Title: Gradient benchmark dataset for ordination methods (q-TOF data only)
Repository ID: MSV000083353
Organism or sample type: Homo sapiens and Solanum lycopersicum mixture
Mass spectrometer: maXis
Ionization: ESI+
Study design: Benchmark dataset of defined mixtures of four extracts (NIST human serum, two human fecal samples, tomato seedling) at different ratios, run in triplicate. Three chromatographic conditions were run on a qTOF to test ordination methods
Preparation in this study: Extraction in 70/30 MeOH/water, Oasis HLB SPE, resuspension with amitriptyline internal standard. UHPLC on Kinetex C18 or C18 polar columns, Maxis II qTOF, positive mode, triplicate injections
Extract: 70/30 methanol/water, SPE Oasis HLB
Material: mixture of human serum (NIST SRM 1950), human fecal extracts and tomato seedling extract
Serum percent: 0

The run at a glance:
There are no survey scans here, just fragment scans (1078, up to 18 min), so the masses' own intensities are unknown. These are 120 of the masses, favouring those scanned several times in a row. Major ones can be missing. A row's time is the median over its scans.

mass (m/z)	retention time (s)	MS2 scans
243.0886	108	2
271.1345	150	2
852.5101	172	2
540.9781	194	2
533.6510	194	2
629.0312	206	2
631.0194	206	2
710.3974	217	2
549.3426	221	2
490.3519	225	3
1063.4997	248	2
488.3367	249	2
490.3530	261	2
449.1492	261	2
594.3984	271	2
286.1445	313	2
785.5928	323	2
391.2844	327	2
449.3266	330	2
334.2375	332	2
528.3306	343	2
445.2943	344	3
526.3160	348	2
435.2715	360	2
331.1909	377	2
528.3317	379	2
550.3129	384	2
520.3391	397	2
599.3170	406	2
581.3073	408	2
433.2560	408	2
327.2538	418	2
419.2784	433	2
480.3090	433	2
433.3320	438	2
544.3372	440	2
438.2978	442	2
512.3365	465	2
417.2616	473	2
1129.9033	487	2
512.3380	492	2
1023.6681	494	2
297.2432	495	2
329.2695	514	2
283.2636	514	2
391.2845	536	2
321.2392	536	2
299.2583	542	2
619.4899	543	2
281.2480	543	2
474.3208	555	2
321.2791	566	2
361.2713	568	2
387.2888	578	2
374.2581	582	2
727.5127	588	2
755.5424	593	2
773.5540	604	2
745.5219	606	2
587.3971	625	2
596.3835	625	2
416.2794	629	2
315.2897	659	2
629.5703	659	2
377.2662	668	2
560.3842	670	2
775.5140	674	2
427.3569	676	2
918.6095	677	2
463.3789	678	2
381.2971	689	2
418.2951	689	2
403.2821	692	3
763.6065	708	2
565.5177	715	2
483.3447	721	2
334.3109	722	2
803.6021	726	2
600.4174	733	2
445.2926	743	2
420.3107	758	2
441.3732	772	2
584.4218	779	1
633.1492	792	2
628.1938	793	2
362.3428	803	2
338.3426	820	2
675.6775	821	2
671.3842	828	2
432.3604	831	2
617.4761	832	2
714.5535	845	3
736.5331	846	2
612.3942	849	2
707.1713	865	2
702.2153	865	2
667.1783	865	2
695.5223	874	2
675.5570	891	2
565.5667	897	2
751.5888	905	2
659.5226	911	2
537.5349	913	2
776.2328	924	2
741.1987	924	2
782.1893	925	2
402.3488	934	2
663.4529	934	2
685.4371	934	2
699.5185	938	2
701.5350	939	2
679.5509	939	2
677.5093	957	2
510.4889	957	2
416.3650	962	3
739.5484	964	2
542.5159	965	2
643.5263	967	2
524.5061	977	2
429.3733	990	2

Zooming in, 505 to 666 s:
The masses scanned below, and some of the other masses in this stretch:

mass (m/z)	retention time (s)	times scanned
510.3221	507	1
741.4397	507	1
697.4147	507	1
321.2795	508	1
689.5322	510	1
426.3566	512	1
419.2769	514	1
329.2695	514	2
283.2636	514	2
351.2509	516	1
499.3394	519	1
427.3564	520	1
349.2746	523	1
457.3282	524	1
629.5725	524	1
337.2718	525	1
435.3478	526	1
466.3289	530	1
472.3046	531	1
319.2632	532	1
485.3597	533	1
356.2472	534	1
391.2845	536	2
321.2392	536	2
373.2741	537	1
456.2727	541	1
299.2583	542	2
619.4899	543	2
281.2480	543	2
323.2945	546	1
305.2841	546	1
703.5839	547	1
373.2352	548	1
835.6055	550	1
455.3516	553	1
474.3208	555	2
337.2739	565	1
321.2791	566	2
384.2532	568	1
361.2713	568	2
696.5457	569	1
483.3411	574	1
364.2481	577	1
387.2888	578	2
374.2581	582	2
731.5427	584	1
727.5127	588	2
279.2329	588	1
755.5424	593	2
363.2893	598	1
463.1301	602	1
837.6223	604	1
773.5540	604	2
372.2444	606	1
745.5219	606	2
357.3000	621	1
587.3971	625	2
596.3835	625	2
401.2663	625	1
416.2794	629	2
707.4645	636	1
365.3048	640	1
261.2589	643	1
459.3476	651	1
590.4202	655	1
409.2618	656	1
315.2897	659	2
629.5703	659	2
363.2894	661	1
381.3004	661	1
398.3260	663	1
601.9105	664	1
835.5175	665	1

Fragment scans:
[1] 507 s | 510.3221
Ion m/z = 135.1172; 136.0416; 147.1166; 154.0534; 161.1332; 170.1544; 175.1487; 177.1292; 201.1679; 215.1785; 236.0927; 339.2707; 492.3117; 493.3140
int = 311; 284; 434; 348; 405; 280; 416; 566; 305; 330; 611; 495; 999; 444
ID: Best ion formula, uncertain: C31H44NO5+. Confidence 0.70.
Annotated peaks: 492.3117 = C31H42NO4+ (H2O lost); 339.2707 = C24H35O+; 236.0927 = C12H14NO4+; 177.1292 = C12H17O+; 175.1487 = C13H19+; 170.1544 = C10H20NO+; 161.1332 = C12H17+; 135.1172 = C10H15+
Possible structures for C31H45NO6 [M+H-H2O]+ (probability): CC(CCC(=O)Nc1ccc(O)c(C(=O)O)c1)C1CCC2C3CCC4CC(O)CCC4(C)C3CC(O)C12C (in silico) 0.20; none of these 0.80

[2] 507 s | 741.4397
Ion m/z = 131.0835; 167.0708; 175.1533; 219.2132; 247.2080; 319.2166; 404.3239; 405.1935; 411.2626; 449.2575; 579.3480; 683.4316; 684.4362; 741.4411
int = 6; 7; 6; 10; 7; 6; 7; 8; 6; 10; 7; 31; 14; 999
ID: Best ion formula, uncertain: C37H66NaO13+. Another ion of the same compound would help confirm this.

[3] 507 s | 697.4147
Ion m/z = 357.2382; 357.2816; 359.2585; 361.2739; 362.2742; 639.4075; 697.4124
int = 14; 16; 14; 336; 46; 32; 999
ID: Best ion formula, uncertain: C35H62NaO12+. Another ion of the same compound would help confirm this. Confidence 0.73.
Annotated peaks: 697.4124 = C35H62NaO12+ (precursor); 639.4075 = C33H60NaO10+ (C2H2O2 lost); 357.2816 = C24H37O2+

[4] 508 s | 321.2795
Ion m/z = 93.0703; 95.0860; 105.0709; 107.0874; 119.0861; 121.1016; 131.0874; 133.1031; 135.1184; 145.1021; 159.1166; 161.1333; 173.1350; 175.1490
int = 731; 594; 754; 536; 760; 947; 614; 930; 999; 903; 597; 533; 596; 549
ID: Likely formula C21H36O2 ([M+H]+, ion C21H37O2+). Confidence 0.72.
Annotated peaks: 175.1490 = C13H19+; 161.1333 = C12H17+; 145.1021 = C11H13+; 135.1184 = C10H15+; 131.0874 = C10H11+; 121.1016 = C9H13+; 119.0861 = C9H11+; 105.0709 = C8H9+; 95.0860 = C7H11+; 93.0703 = C7H9+
Possible structures for C21H36O2 [M+H]+ (probability): pregnanediol, CC(O)C1CCC2C3CCC4CC(O)CCC4(C)C3CCC12C 0.28; bolasterone m, CC1CC2CC(O)CCC2(C)C2CCC3(C)C(CCC3(C)O)C12 0.05; none of these 0.67

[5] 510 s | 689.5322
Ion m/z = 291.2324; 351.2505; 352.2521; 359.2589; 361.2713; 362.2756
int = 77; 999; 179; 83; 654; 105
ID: Best ion formula, uncertain: C40H74NaO7+. Confidence 0.66.
Annotated peaks: 361.2713 = C21H38NaO3+; 351.2505 = C19H36NaO4+

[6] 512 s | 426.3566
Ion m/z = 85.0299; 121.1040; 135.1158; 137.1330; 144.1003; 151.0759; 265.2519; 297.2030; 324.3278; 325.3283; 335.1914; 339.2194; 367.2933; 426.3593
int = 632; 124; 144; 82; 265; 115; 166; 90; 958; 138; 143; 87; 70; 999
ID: Best ion formula, uncertain: C25H48NO4+. Confidence 0.60.
Annotated peaks: 426.3593 = C25H48NO4+ (precursor); 324.3278 = C21H42NO+; 151.0759 = C9H11O2+; 137.1330 = C10H17+; 85.0299 = C4H5O2+

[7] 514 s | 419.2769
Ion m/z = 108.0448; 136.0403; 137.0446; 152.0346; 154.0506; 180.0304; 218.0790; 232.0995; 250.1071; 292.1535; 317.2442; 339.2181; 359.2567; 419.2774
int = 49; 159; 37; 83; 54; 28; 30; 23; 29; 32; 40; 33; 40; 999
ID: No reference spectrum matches. No confident formula. Losses from the precursor: C2H4O2 to 359.2567.

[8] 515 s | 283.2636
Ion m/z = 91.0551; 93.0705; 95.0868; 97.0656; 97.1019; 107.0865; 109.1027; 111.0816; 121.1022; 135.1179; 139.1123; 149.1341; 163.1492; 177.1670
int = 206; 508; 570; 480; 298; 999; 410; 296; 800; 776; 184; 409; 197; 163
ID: Likely formula C18H34O2 ([M+H]+, ion C18H35O2+). Confidence 0.87. Class: Fatty Acyls.
Annotated peaks: 149.1341 = C11H17+; 139.1123 = C9H15O+; 135.1179 = C10H15+; 121.1022 = C9H13+; 111.0816 = C7H11O+; 109.1027 = C8H13+; 107.0865 = C8H11+; 97.1019 = C7H13+; 97.0656 = C6H9O+; 95.0868 = C7H11+; 93.0705 = C7H9+; 91.0551 = C7H7+

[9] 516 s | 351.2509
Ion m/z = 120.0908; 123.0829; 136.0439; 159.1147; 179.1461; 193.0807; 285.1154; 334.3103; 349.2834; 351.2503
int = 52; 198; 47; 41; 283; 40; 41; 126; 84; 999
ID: The ion is C19H36NaO4+. Another ion of the same compound would help confirm this.

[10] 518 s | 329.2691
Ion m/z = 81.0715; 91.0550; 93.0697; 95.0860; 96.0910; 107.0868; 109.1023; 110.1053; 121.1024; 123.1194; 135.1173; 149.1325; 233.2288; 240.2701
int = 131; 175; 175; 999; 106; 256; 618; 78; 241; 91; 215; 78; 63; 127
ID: Likely 1,2-dihydroxyheptadec-16-en-4-yl acetate, C=CCCCCCCCCCCCC(CC(O)CO)OC(C)=O or a close isomer (C19H36O4, [M+H]+). Confidence 0.70. Class: Fatty Acyls.
Annotated peaks: 233.2288 = C17H29+; 149.1325 = C11H17+; 135.1173 = C10H15+; 121.1024 = C9H13+; 109.1023 = C8H13+; 107.0868 = C8H11+; 95.0860 = C7H11+; 93.0697 = C7H9+; 91.0550 = C7H7+

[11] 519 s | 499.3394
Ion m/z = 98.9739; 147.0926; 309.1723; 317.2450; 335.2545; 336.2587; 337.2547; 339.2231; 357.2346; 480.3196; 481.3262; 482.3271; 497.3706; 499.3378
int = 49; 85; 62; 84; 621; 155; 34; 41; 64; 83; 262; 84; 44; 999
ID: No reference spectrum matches. No confident formula. Fragments with one fitting formula: 147.0926 C9H11N2+.

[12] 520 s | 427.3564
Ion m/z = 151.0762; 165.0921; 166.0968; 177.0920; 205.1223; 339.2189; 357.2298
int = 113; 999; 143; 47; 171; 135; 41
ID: Likely formula C29H46O2 ([M+H]+, ion C29H47O2+). Confidence 0.71. Class: Prenol lipids.
Annotated peaks: 205.1223 = C13H17O2+; 177.0920 = C11H13O2+; 165.0921 = C10H13O2+; 151.0762 = C9H11O2+

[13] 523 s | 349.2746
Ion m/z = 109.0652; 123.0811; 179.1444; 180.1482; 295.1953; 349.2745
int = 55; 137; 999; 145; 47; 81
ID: [M+H]+ of C22H36O3; a weak lead is 12,15-Epoxy-13,14-dimethyleicosa-10,12,14-trienoic acid, CCCCCc1oc(C=CCCCCCCCCC(=O)O)c(C)c1C or something close to it. Confidence 0.51.
Annotated peaks: 349.2745 = C22H37O3+ (precursor); 179.1444 = C12H19O+; 123.0811 = C8H11O+; 109.0652 = C7H9O+
Possible structures for C22H36O3 [M+H]+ (probability): 12,15-Epoxy-13,14-dimethyleicosa-10,12,14-trienoic acid, CCCCCc1oc(C=CCCCCCCCCC(=O)O)c(C)c1C 0.40; 10-(4-octylfuran-3-yl)dec-8-enoic acid, CCCCCCCCc1cocc1CC=CCCCCCCC(=O)O 0.04; none of these 0.56

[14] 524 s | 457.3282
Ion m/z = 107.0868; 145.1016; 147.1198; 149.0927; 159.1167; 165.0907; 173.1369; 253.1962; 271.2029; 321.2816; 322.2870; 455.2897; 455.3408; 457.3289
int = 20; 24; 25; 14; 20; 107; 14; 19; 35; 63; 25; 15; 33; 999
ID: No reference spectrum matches. No confident formula. Fragments with one fitting formula: 149.0927 C5H13N2O3+, 145.1016 C11H13+, 107.0868 C8H11+.

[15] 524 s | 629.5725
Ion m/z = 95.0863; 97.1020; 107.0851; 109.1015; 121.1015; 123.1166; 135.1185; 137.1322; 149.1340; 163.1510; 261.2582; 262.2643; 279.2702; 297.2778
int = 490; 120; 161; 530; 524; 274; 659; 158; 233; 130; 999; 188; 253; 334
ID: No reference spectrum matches. No confident formula. Fragments with one fitting formula: 149.1340 C11H17+, 135.1185 C10H15+, 121.1015 C9H13+, 109.1015 C8H13+, 97.1020 C7H13+, 95.0863 C7H11+.

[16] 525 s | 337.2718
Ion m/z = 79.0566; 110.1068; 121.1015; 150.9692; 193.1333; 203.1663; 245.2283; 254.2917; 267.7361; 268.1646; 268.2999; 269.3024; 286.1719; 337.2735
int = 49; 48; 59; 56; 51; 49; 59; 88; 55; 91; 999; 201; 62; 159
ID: The ion is C19H38NaO3+. Another ion of the same compound would help confirm this. Some main peaks are unassigned, so the spectrum may be mixed.

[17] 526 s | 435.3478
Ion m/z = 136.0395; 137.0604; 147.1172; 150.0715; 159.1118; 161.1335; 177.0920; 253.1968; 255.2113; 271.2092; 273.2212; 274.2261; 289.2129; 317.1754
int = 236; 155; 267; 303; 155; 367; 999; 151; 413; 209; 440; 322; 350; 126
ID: Best ion formula, uncertain: C27H47O4+. Some main peaks are unassigned, so the spectrum may be mixed.

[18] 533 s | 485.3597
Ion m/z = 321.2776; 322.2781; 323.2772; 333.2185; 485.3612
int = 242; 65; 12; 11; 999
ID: Likely formula C29H50O4 ([M+Na]+, ion C29H50NaO4+). Confidence 0.87. Class: Prenol lipids. Another ion of the same compound would help confirm this.
Annotated peaks: 485.3612 = C29H50NaO4+ (precursor); 321.2776 = C19H38NaO2+

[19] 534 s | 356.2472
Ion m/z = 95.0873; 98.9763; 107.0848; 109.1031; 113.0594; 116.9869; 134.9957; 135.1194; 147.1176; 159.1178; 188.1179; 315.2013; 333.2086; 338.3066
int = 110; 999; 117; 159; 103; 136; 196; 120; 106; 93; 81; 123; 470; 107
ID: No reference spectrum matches. No confident formula. Fragments with one fitting formula: 147.1176 C11H15+.

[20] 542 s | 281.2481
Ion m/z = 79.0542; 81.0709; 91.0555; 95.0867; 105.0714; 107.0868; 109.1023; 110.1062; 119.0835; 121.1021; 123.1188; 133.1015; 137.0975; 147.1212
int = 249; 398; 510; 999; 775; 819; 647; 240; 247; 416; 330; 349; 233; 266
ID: The ion is C18H33O2+. Confidence 1.00. Class: Fatty Acyls.
Annotated peaks: 137.0975 = C9H13O+; 133.1015 = C10H13+; 121.1021 = C9H13+; 109.1023 = C8H13+; 107.0868 = C8H11+; 105.0714 = C8H9+; 95.0867 = C7H11+; 91.0555 = C7H7+; 81.0709 = C6H9+; 79.0542 = C6H7+

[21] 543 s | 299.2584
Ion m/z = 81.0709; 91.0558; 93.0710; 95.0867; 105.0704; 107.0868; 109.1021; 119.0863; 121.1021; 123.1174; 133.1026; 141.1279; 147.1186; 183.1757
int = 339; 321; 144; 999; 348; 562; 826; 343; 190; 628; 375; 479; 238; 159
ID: The ion is C18H35O3+. Confidence 1.00. Class: Fatty Acyls.
Annotated peaks: 183.1757 = C12H23O+; 147.1186 = C11H15+; 141.1279 = C9H17O+; 133.1026 = C10H13+; 123.1174 = C9H15+; 121.1021 = C9H13+; 119.0863 = C9H11+; 109.1021 = C8H13+; 107.0868 = C8H11+; 105.0704 = C8H9+; 95.0867 = C7H11+; 93.0710 = C7H9+; 91.0558 = C7H7+; 81.0709 = C6H9+

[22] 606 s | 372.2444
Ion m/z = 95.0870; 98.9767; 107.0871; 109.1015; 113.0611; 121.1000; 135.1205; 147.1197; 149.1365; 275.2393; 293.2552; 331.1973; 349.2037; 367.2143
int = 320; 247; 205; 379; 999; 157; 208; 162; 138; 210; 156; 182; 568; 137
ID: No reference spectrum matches. No confident formula. Fragments with one fitting formula: 113.0611 C6H9O2+, 109.1015 C8H13+, 107.0871 C8H11+, 95.0870 C7H11+.

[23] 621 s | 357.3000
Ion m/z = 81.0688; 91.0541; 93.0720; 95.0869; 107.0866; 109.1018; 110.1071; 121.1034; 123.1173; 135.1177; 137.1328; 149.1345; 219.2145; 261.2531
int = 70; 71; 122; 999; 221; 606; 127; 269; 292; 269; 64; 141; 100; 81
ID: Likely formula C21H40O4 ([M+H]+, ion C21H41O4+). Confidence 0.95.
Annotated peaks: 137.1328 = C10H17+; 135.1177 = C10H15+; 123.1173 = C9H15+; 109.1018 = C8H13+; 107.0866 = C8H11+; 95.0869 = C7H11+; 91.0541 = C7H7+

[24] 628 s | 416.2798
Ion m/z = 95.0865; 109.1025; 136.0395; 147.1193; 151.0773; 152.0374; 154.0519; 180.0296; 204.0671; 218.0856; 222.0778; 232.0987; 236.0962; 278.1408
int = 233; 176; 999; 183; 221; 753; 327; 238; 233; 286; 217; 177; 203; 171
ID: Likely formula C25H37NO4 ([M+H]+, ion C25H38NO4+). Confidence 0.91. Class: Benzene and substituted derivatives.
Annotated peaks: 278.1408 = C15H20NO4+; 232.0987 = C13H14NO3+; 222.0778 = C11H12NO4+; 204.0671 = C11H10NO3+; 180.0296 = C8H6NO4+; 151.0773 = C9H11O2+; 136.0395 = C7H6NO2+; 109.1025 = C8H13+; 95.0865 = C7H11+

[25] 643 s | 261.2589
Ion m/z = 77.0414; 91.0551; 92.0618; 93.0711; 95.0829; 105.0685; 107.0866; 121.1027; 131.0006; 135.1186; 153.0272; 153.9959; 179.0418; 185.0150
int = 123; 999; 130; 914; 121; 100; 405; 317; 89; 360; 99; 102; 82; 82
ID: Best ion formula, uncertain: C19H33+. A better scan would help confirm this. Confidence 0.85.
Annotated peaks: 135.1186 = C10H15+; 121.1027 = C9H13+; 107.0866 = C8H11+; 93.0711 = C7H9+; 92.0618 = C7H8+•; 91.0551 = C7H7+

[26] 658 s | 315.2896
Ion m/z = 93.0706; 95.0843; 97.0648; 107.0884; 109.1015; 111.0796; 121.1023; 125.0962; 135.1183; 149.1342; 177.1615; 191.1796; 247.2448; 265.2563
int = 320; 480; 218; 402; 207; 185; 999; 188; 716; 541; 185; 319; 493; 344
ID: Likely formula C19H38O3 ([M+H]+, ion C19H39O3+). Confidence 0.98. Class: Fatty Acyls.
Annotated peaks: 247.2448 = C18H31+; 149.1342 = C11H17+; 135.1183 = C10H15+; 125.0962 = C8H13O+; 121.1023 = C9H13+; 109.1015 = C8H13+; 97.0648 = C6H9O+; 93.0706 = C7H9+

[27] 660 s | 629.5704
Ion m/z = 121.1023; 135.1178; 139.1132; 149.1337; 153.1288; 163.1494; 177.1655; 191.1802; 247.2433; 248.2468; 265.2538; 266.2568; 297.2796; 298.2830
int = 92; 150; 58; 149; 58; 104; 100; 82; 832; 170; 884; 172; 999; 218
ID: The ion is C38H77O6+. Confidence 0.99. Class: Fatty Acyls.
Annotated peaks: 297.2796 = C19H37O2+; 265.2538 = C18H33O+; 247.2433 = C18H31+; 191.1802 = C14H23+; 177.1655 = C13H21+; 163.1494 = C12H19+; 153.1288 = C10H17O+; 149.1337 = C11H17+; 139.1132 = C9H15O+; 135.1178 = C10H15+; 121.1023 = C9H13+

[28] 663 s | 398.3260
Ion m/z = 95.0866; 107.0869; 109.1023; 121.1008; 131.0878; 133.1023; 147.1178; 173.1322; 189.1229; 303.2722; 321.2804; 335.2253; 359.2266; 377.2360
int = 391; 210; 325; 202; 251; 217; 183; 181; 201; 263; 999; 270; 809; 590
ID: Likely formula C23H40O4 ([M+NH4]+, ion C23H44NO4+). Confidence 0.88.
Annotated peaks: 321.2804 = C21H37O2+ (C2H7NO2 lost); 147.1178 = C11H15+; 133.1023 = C10H13+; 121.1008 = C9H13+; 109.1023 = C8H13+; 107.0869 = C8H11+; 95.0866 = C7H11+
Possible structures for C23H40O4 [M+NH4]+ (probability): Persin, CCCCCC=CCC=CCCCCCCCC(=O)CC(O)COC(C)=O 0.17; none of these 0.83

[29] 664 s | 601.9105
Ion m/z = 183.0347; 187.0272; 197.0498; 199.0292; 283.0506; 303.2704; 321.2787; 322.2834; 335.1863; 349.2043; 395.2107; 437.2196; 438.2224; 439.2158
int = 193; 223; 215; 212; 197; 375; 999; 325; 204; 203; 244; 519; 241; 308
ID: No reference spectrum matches. No confident formula.

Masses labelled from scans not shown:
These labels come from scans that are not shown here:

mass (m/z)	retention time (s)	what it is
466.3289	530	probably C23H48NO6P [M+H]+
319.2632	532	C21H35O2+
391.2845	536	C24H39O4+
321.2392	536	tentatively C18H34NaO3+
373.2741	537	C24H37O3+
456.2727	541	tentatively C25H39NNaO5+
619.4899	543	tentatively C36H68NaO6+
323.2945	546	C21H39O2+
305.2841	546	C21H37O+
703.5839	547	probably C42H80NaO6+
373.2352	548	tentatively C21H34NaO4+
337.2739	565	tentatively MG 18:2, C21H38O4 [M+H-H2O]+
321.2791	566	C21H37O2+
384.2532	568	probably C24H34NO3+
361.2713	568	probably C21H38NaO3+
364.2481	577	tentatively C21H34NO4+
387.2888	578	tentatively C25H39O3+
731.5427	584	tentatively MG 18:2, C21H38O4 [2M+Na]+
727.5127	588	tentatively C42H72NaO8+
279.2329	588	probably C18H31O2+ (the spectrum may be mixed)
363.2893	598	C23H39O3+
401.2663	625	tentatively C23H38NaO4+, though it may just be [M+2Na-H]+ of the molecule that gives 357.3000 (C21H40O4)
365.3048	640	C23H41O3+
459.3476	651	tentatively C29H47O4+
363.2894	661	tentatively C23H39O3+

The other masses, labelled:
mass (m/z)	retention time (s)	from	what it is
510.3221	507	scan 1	tentatively C31H44NO5+
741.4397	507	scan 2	tentatively C37H66NaO13+
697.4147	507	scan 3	tentatively C35H62NaO12+
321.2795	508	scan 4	probably C21H36O2 [M+H]+
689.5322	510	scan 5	tentatively C40H74NaO7+
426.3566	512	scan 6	tentatively C25H48NO4+
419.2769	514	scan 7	unknown
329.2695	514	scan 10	likely 1,2-dihydroxyheptadec-16-en-4-yl acetate or an isomer, C19H36O4 [M+H]+
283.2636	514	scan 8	probably C18H34O2 [M+H]+
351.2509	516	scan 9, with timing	probably [M+Na]+ of the molecule that gives 329.2695 (likely 1,2-dihydroxyheptadec-16-en-4-yl acetate or an isomer)
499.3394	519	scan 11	unknown
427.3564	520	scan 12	probably C29H46O2 [M+H]+
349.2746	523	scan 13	tentatively 12,15-Epoxy-13,14-dimethyleicosa-10,12,14-trienoic acid or an isomer, C22H36O3 [M+H]+
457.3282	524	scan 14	unknown
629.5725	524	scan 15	unknown
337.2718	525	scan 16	probably C19H38NaO3+ (the spectrum may be mixed)
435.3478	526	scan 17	tentatively C27H47O4+ (the spectrum may be mixed)
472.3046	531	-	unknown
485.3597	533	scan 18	probably C29H50O4 [M+Na]+
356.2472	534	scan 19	unknown
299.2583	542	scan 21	C18H35O3+
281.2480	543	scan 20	C18H33O2+
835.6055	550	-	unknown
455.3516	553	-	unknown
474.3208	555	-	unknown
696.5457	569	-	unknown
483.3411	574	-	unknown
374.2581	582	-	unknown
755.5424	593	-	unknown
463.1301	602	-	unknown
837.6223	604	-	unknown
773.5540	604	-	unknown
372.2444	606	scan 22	unknown
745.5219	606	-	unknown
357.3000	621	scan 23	probably C21H40O4 [M+H]+
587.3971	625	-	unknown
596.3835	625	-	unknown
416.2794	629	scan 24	probably C25H37NO4 [M+H]+
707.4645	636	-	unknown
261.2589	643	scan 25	tentatively C19H33+
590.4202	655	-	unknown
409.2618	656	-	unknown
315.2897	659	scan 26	probably C19H38O3 [M+H]+
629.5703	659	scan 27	C38H77O6+
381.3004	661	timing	probably [M+H]+ of the molecule that gives 398.3260 (C23H40O4)
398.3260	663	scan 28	probably C23H40O4 [M+NH4]+
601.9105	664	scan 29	unknown
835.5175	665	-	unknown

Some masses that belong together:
- At 514 s, 2 masses probably come from one molecule, likely 1,2-dihydroxyheptadec-16-en-4-yl acetate or an isomer (C19H36O4): 329.2695 [M+H]+ and 351.2509 [M+Na]+.
- At 663 s, 2 masses probably come from one molecule, C23H40O4: 398.3260 [M+NH4]+ and 381.3004 [M+H]+.